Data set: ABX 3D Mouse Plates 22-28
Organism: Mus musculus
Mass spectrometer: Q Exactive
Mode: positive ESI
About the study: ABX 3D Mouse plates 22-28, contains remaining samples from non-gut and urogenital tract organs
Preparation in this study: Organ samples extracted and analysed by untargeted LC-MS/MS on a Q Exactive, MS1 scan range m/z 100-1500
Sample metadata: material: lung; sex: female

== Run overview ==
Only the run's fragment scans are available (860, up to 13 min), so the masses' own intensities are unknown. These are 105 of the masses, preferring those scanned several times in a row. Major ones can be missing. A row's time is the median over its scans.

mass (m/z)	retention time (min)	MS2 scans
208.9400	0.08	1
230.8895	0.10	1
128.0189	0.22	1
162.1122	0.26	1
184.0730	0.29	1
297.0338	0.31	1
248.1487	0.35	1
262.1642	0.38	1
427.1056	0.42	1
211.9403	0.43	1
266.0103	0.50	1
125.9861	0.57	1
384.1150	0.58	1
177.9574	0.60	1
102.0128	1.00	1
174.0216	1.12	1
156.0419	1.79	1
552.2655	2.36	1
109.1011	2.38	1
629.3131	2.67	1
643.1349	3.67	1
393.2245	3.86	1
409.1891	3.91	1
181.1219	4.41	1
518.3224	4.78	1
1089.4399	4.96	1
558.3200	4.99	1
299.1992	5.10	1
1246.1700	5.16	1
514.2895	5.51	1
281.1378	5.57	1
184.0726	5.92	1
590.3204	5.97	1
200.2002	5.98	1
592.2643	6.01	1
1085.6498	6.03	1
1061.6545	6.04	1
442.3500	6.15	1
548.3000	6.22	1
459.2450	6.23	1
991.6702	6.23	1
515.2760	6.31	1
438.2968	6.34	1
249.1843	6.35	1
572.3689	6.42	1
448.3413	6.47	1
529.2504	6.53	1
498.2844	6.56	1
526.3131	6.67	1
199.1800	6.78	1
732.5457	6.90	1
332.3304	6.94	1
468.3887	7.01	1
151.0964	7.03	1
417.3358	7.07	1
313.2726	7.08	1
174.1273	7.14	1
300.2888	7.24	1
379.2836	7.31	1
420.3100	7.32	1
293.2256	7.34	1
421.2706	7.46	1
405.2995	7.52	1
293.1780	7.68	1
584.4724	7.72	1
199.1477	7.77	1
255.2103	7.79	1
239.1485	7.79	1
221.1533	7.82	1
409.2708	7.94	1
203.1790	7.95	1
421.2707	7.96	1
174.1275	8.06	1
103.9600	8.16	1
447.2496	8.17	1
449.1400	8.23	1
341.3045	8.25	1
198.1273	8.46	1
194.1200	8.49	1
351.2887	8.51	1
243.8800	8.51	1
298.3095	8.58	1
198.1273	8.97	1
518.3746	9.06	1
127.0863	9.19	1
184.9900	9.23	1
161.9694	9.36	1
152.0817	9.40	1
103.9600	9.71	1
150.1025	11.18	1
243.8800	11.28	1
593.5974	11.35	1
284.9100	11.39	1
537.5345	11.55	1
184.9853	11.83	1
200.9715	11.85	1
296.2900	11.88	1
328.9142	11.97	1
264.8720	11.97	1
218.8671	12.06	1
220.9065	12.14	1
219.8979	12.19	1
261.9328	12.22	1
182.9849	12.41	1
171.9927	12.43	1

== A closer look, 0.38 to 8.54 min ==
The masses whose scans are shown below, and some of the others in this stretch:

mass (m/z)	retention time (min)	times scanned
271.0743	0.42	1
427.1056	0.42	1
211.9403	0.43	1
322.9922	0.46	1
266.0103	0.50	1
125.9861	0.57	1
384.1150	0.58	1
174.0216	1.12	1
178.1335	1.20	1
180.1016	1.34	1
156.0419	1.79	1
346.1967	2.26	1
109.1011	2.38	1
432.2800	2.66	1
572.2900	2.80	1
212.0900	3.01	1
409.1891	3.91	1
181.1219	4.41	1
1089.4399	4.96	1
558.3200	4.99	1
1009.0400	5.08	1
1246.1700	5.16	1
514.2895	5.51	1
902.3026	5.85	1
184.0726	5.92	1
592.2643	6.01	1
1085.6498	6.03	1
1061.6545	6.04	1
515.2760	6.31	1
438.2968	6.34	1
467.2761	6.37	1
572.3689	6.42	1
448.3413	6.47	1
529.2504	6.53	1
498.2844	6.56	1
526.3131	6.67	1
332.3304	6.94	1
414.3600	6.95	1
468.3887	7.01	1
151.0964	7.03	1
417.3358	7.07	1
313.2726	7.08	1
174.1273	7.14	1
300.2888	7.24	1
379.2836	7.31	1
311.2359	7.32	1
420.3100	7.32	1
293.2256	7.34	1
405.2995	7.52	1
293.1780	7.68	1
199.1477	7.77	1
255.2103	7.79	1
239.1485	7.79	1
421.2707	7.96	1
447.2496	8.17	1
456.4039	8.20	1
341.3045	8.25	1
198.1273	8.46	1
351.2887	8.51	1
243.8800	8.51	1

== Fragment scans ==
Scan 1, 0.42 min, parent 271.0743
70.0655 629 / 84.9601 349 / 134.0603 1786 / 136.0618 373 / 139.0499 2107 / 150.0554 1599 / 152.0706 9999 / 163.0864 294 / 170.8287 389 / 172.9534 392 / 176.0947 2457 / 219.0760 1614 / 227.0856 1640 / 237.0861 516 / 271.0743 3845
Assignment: Ion formula probably C11H15N2O4S+. (p = 0.72).
Fragment ions: m/z 271.0743 C11H15N2O4S+ (precursor); m/z 237.0861 C11H13N2O4+ (H2S lost); m/z 227.0856 C10H15N2O2S+ (CO2 lost); m/z 219.0760 C11H11N2O3+; m/z 176.0947 C10H12N2O+•; m/z 152.0706 C8H10NO2+; m/z 150.0554 C8H8NO2+; m/z 139.0499 C6H7N2O2+; m/z 134.0603 C8H8NO+; m/z 70.0655 C4H8N+
Structure candidates for C11H14N2O4S [M+H]+, most likely first: Cc1ncc(CO)c(C2NC(C(=O)O)CS2)c1O 0.33; other 0.67

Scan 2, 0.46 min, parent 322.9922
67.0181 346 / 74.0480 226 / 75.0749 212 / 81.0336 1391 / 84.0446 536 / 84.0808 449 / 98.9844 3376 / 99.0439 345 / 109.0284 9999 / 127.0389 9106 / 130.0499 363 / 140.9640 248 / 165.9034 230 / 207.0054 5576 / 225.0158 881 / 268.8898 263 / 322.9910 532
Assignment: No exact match. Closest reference: Inositol 3,4-bisphosphate, O=P(O)(O)OC1C(O)C(O)C(O)C(O)C1OP(=O)(O)O ([M+H]+ 341.0033), shifted by -18.0106 (-H2O). Ion formula C6H13O11P2+. Treat the relationship as a lead only.
Fragment ions: m/z 322.9910 C6H13O11P2+ (precursor); m/z 225.0158 C6H10O7P+ (H3PO4 lost); m/z 127.0389 C6H7O3+; m/z 109.0284 C6H5O2+; m/z 99.0439 C5H7O2+; m/z 98.9844 H4O4P+; m/z 81.0336 C5H5O+

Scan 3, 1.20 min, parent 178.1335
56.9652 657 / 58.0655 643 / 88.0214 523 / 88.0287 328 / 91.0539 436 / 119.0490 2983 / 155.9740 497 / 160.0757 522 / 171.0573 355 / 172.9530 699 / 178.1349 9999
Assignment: Ion formula probably C10H16N3+. This spectrum alone may not be enough to confirm it.

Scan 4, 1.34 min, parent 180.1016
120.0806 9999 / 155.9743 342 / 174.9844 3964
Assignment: C10H14NO2+; most likely C10H13NO2 as [M+H]+. No structure assigned. (p = 0.98).
Fragment ions: m/z 120.0806 C8H10N+ (C2H4O2 lost)
Structure candidates for C10H13NO2 [M+H]+, most likely first: Methyl l-phenylalaninate, COC(=O)C(N)Cc1ccccc1 0.27; other 0.73

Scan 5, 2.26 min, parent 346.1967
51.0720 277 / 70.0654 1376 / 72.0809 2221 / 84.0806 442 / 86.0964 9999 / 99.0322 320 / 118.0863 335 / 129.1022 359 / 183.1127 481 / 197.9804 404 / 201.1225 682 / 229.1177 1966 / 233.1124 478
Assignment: C15H28N3O6+; most likely C15H27N3O6 as [M+H]+. No structure assigned. (p = 0.98).
Fragment ions: m/z 233.1124 C9H17N2O5+; m/z 229.1177 C10H17N2O4+; m/z 201.1225 C9H17N2O3+; m/z 183.1127 C9H15N2O2+; m/z 86.0964 C5H12N+; m/z 84.0806 C5H10N+; m/z 72.0809 C4H10N+; m/z 70.0654 C4H8N+
Structure candidates for C15H27N3O6 [M+H]+, most likely first: Ile-Asp-Val, CCC(C)C(N)C(=O)NC(CC(=O)O)C(=O)NC(C(=O)O)C(C)C 0.48; Leu-Asp-Val, CC(C)CC(N)C(=O)NC(CC(=O)O)C(=O)NC(C(=O)O)C(C)C 0.17; other 0.35

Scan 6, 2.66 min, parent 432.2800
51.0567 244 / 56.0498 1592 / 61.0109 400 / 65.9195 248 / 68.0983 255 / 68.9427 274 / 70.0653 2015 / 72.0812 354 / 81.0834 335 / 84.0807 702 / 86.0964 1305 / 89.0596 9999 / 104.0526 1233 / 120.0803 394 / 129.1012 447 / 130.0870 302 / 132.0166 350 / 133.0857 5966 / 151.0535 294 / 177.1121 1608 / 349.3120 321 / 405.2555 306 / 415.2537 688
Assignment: Ion formula C18H42NO10+; adduct and structure open. (p = 1.00).
Fragment ions: m/z 415.2537 C18H39O10+ (NH3 lost); m/z 177.1121 C8H17O4+; m/z 133.0857 C6H13O3+; m/z 89.0596 C4H9O2+

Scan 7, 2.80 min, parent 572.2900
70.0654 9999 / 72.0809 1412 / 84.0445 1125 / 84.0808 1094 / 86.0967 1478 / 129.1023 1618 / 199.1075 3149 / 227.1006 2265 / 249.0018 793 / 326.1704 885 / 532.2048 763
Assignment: C25H42N5O10+; most likely C25H41N5O10 as [M+H]+. No structure assigned. (p = 0.98).
Fragment ions: m/z 326.1704 C15H24N3O5+; m/z 199.1075 C9H15N2O3+; m/z 129.1023 C6H13N2O+; m/z 86.0967 C5H12N+; m/z 84.0808 C5H10N+; m/z 84.0445 C4H6NO+; m/z 72.0809 C4H10N+; m/z 70.0654 C4H8N+

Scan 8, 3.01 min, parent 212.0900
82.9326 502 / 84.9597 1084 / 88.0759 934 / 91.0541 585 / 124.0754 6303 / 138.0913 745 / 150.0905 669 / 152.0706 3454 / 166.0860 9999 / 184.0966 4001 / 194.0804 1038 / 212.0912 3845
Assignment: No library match. No formula scored well. Mass differences fit H2O to 194.0804, CH2O2 to 166.0860. Small ions: 152.0706 C8H10NO2+, 138.0913 C8H12NO+, 124.0754 C7H10NO+, 91.0541 C7H7+, 88.0759 C4H10NO+.

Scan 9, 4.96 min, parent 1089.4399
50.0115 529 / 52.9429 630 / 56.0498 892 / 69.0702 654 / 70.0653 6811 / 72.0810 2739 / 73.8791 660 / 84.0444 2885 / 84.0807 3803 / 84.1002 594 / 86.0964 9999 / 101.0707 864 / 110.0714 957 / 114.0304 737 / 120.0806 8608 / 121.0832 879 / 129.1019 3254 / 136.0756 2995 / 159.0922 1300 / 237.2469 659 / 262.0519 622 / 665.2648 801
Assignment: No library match. No formula scored well. Small ions: 136.0756 C8H10NO+, 129.1019 C6H13N2O+, 120.0806 C8H10N+, 110.0714 C5H8N3+, 101.0707 C4H9N2O+, 86.0964 C5H12N+, 84.0807 C5H10N+, 84.0444 C4H6NO+, 72.0810 C4H10N+, 70.0653 C4H8N+, 69.0702 C5H9+, 56.0498 C3H6N+.

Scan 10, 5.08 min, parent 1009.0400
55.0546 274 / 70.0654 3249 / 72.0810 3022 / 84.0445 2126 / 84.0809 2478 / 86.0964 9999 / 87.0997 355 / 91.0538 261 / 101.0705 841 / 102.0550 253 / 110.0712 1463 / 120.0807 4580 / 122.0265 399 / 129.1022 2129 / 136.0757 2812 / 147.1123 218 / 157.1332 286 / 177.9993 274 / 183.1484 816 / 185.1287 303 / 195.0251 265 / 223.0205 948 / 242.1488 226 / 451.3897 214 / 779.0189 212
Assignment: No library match. No formula scored well. Small ions: 136.0757 C8H10NO+, 129.1022 C6H13N2O+, 120.0807 C8H10N+, 110.0712 C5H8N3+, 101.0705 C4H9N2O+, 86.0964 C5H12N+, 84.0809 C5H10N+, 84.0445 C4H6NO+, 72.0810 C4H10N+, 70.0654 C4H8N+.

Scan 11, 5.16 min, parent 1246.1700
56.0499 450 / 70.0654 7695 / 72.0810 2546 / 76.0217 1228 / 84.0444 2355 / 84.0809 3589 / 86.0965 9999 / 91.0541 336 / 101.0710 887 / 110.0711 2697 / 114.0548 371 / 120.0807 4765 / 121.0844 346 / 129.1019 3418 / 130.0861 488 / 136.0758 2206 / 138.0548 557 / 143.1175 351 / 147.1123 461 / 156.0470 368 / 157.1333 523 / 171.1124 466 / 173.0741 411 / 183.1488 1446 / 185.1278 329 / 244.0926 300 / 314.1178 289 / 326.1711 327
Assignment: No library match. No formula scored well. Small ions: 157.1333 C8H17N2O+, 138.0548 C7H8NO2+, 136.0758 C8H10NO+, 129.1019 C6H13N2O+, 120.0807 C8H10N+, 110.0711 C5H8N3+, 101.0710 C4H9N2O+, 86.0965 C5H12N+, 84.0809 C5H10N+, 84.0444 C4H6NO+, 72.0810 C4H10N+, 70.0654 C4H8N+.

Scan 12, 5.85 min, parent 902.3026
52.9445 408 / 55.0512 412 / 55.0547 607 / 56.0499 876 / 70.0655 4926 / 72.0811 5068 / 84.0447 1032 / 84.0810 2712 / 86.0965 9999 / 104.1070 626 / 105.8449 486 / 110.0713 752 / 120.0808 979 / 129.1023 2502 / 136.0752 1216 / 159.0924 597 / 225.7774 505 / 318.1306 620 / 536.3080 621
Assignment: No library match. No formula scored well. Small ions: 136.0752 C8H10NO+, 129.1023 C6H13N2O+, 120.0808 C8H10N+, 110.0713 C5H8N3+, 104.1070 C5H14NO+, 86.0965 C5H12N+, 84.0810 C5H10N+, 84.0447 C4H6NO+, 72.0811 C4H10N+, 70.0655 C4H8N+, 56.0499 C3H6N+, 55.0547 C4H7+.

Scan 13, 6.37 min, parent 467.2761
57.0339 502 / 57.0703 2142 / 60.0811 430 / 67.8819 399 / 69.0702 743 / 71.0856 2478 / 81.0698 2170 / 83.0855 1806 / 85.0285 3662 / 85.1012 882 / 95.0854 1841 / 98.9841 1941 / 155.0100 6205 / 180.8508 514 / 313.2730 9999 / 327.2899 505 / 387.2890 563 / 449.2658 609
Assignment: Ion formula C22H44O8P+; adduct and structure open. (p = 0.92).
Fragment ions: m/z 449.2658 C22H42O7P+ (H2O lost); m/z 327.2899 C20H39O3+; m/z 313.2730 C19H37O3+; m/z 155.0100 C3H8O5P+; m/z 98.9841 H4O4P+; m/z 95.0854 C7H11+; m/z 85.1012 C6H13+; m/z 85.0285 C4H5O2+; m/z 83.0855 C6H11+; m/z 81.0698 C6H9+; m/z 71.0856 C5H11+; m/z 69.0702 C5H9+; m/z 57.0703 C4H9+; m/z 57.0339 C3H5O+

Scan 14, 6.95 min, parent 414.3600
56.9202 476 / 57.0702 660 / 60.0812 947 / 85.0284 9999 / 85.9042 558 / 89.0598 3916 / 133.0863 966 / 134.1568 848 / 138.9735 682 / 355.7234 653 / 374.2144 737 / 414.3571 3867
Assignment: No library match. No formula scored well. Small ions: 133.0863 C6H13O3+, 89.0598 C4H9O2+, 85.0284 C4H5O2+, 60.0812 C3H10N+, 57.0702 C4H9+.

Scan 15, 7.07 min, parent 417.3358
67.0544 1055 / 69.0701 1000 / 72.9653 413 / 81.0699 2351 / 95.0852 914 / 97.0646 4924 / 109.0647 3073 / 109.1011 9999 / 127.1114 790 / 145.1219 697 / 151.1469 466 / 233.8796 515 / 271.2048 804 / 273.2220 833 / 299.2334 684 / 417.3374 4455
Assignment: Ion formula C27H45O3+; adduct and structure open. (p = 1.00).
Fragment ions: m/z 417.3374 C27H45O3+ (precursor); m/z 273.2220 C19H29O+; m/z 271.2048 C19H27O+; m/z 145.1219 C8H17O2+; m/z 127.1114 C8H15O+; m/z 109.1011 C8H13+; m/z 109.0647 C7H9O+; m/z 97.0646 C6H9O+; m/z 95.0852 C7H11+; m/z 81.0699 C6H9+; m/z 69.0701 C5H9+; m/z 67.0544 C5H7+

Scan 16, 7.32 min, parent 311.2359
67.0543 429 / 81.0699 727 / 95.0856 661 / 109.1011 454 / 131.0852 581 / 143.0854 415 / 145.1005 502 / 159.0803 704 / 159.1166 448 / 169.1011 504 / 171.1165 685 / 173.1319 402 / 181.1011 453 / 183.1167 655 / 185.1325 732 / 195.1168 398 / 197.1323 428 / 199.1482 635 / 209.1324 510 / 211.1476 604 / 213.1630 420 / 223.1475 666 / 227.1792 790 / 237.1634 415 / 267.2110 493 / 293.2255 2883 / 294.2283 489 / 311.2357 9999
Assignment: Tentatively the lipid FA 22:6 (C22H32O2, [M+H-H2O]+). (p = 0.62).
Fragment ions: m/z 311.2357 C22H31O+ (precursor); m/z 293.2255 C22H29+ (H2O lost); m/z 267.2110 C20H27+ (C2H4O lost); m/z 237.1634 C18H21+ (C4H10O lost); m/z 227.1792 C17H23+ (C5H8O lost); m/z 223.1475 C17H19+ (C5H12O lost); m/z 213.1630 C16H21+ (C6H10O lost); m/z 211.1476 C16H19+; m/z 209.1324 C16H17+; m/z 199.1482 C15H19+; m/z 197.1323 C15H17+; m/z 195.1168 C15H15+; m/z 185.1325 C14H17+; m/z 183.1167 C14H15+; m/z 181.1011 C14H13+; m/z 173.1319 C13H17+; m/z 171.1165 C13H15+; m/z 169.1011 C13H13+; m/z 159.1166 C12H15+; m/z 159.0803 C11H11O+; m/z 145.1005 C11H13+; m/z 143.0854 C11H11+; m/z 131.0852 C10H11+; m/z 109.1011 C8H13+; m/z 95.0856 C7H11+; m/z 81.0699 C6H9+; m/z 67.0543 C5H7+

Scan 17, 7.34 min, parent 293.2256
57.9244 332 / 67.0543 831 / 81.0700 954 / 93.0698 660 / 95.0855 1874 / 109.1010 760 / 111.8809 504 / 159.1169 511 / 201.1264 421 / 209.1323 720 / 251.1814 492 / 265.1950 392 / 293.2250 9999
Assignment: Comes out with scan 16, and the two masses fit one molecule, C22H32O2, as [M+H-H2O]+ there and [M+H-2H2O]+ here. The ion is then C22H29+.
Fragment ions: m/z 293.2250 C22H29+ (precursor); m/z 265.1950 C20H25+ (C2H4 lost); m/z 209.1323 C16H17+ (C6H12 lost); m/z 159.1169 C12H15+; m/z 109.1010 C8H13+; m/z 95.0855 C7H11+; m/z 93.0698 C7H9+; m/z 81.0700 C6H9+; m/z 67.0543 C5H7+
Structure candidates, most likely first: Desogestrel, C#CC1(O)CCC2C3CCC4=CCCCC4C3C(=C)CC21CC as [M+H-H2O]+ 0.23; C#CC1(O)C(C)CC2C3CC=C4CC(O)CCC4(C)C3CCC21C as [M+H-2H2O]+ 0.04; other 0.73

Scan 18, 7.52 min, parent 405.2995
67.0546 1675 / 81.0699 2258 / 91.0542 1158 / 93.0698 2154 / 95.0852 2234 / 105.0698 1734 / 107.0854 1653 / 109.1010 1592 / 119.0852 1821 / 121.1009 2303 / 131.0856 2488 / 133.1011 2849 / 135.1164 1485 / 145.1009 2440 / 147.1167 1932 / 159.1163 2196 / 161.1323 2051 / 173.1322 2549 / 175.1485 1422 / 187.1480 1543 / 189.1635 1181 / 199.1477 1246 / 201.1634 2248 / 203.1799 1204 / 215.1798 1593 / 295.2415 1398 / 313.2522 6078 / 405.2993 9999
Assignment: Ion formula C25H41O4+; adduct and structure open. (p = 1.00).
Fragment ions: m/z 405.2993 C25H41O4+ (precursor); m/z 313.2522 C22H33O+ (C3H8O3 lost); m/z 295.2415 C22H31+; m/z 215.1798 C16H23+; m/z 203.1799 C15H23+; m/z 201.1634 C15H21+; m/z 199.1477 C15H19+; m/z 189.1635 C14H21+; m/z 187.1480 C14H19+; m/z 175.1485 C13H19+; m/z 173.1322 C13H17+; m/z 161.1323 C12H17+; m/z 159.1163 C12H15+; m/z 147.1167 C11H15+; m/z 145.1009 C11H13+; m/z 135.1164 C10H15+; m/z 133.1011 C10H13+; m/z 131.0856 C10H11+; m/z 121.1009 C9H13+; m/z 119.0852 C9H11+; m/z 109.1010 C8H13+; m/z 107.0854 C8H11+; m/z 105.0698 C8H9+; m/z 95.0852 C7H11+; m/z 93.0698 C7H9+; m/z 91.0542 C7H7+; m/z 81.0699 C6H9+; m/z 67.0546 C5H7+

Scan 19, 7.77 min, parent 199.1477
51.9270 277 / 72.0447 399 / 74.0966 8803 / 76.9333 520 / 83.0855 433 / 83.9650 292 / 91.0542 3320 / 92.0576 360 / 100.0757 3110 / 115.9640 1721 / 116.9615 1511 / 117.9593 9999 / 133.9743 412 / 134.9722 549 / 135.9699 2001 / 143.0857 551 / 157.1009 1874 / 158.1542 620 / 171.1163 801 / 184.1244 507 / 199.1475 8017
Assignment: Ion formula probably C15H19+. Possibly formed in the source. Some main peaks are unassigned, so the spectrum may be mixed.

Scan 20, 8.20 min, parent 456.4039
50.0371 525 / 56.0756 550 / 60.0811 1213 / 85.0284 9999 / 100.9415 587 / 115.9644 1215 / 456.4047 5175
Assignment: Ion formula C27H54NO4+; adduct and structure open. (p = 0.97).
Fragment ions: m/z 456.4047 C27H54NO4+ (precursor); m/z 85.0284 C4H5O2+; m/z 60.0811 C3H10N+

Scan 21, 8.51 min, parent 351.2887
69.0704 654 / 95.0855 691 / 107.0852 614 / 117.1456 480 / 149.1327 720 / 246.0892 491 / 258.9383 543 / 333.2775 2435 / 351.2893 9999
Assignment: Ion formula C22H39O3+; adduct and structure open. (p = 0.98).
Fragment ions: m/z 351.2893 C22H39O3+ (precursor); m/z 333.2775 C22H37O2+ (H2O lost); m/z 149.1327 C11H17+; m/z 107.0852 C8H11+; m/z 95.0855 C7H11+; m/z 69.0704 C5H9+
Structure candidates for C22H38O3 [M+H]+, most likely first: 3,4-Dimethyl-5-pentyl-2-furanundecanoic acid, CCCCCc1oc(CCCCCCCCCCC(=O)O)c(C)c1C 0.16; other 0.84

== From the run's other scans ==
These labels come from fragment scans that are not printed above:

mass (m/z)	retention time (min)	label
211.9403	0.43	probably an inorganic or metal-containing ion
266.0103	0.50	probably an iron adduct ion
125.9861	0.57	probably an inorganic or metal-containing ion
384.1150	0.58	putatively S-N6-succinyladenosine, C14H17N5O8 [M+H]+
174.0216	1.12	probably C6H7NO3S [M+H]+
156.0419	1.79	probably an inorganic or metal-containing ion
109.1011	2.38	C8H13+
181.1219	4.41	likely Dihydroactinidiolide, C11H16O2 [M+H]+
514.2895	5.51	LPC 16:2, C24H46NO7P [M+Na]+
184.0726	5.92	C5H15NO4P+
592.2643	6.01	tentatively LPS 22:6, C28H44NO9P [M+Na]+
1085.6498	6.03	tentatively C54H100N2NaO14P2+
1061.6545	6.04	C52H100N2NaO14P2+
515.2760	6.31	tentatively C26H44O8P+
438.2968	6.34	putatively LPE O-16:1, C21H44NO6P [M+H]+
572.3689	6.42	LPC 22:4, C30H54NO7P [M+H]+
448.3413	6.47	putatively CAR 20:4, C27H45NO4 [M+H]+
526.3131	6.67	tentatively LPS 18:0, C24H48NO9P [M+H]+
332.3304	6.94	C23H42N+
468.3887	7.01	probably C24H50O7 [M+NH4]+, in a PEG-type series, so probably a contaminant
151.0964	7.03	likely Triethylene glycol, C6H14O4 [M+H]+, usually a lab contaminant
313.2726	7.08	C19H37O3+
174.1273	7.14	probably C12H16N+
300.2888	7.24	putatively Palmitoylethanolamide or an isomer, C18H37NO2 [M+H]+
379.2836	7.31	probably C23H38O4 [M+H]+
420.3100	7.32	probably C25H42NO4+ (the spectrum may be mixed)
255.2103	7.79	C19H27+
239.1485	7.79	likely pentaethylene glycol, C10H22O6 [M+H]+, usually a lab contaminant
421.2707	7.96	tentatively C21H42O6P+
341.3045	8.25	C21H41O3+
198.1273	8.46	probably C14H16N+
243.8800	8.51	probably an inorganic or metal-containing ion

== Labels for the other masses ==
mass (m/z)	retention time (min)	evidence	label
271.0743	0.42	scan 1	tentatively C11H15N2O4S+
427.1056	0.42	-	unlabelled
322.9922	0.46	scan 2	C6H13O11P2+
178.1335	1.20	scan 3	tentatively C10H16N3+
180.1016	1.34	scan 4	probably C10H13NO2 [M+H]+
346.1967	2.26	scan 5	probably C15H27N3O6 [M+H]+
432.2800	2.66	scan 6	C18H42NO10+
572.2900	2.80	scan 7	probably C25H41N5O10 [M+H]+
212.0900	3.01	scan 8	unlabelled
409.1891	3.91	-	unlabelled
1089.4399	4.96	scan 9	unlabelled
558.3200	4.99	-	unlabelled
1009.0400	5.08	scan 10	unlabelled
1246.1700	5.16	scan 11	unlabelled
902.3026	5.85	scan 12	unlabelled
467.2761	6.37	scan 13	C22H44O8P+
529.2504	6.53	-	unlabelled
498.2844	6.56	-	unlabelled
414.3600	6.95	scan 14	unlabelled
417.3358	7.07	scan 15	C27H45O3+
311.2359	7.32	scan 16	tentatively FA 22:6, C22H32O2 [M+H-H2O]+
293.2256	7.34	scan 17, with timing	probably [M+H-2H2O]+ of the molecule that gives 311.2359 (tentatively FA 22:6)
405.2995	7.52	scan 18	C25H41O4+
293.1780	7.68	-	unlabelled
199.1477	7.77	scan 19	tentatively C15H19+ (the spectrum may be mixed)
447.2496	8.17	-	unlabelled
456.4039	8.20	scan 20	C27H54NO4+
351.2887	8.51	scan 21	C22H39O3+

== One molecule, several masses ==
- At 7.32 min, 2 masses probably come from one molecule, tentatively FA 22:6 (C22H32O2): 311.2359 [M+H-H2O]+ and 293.2256 [M+H-2H2O]+.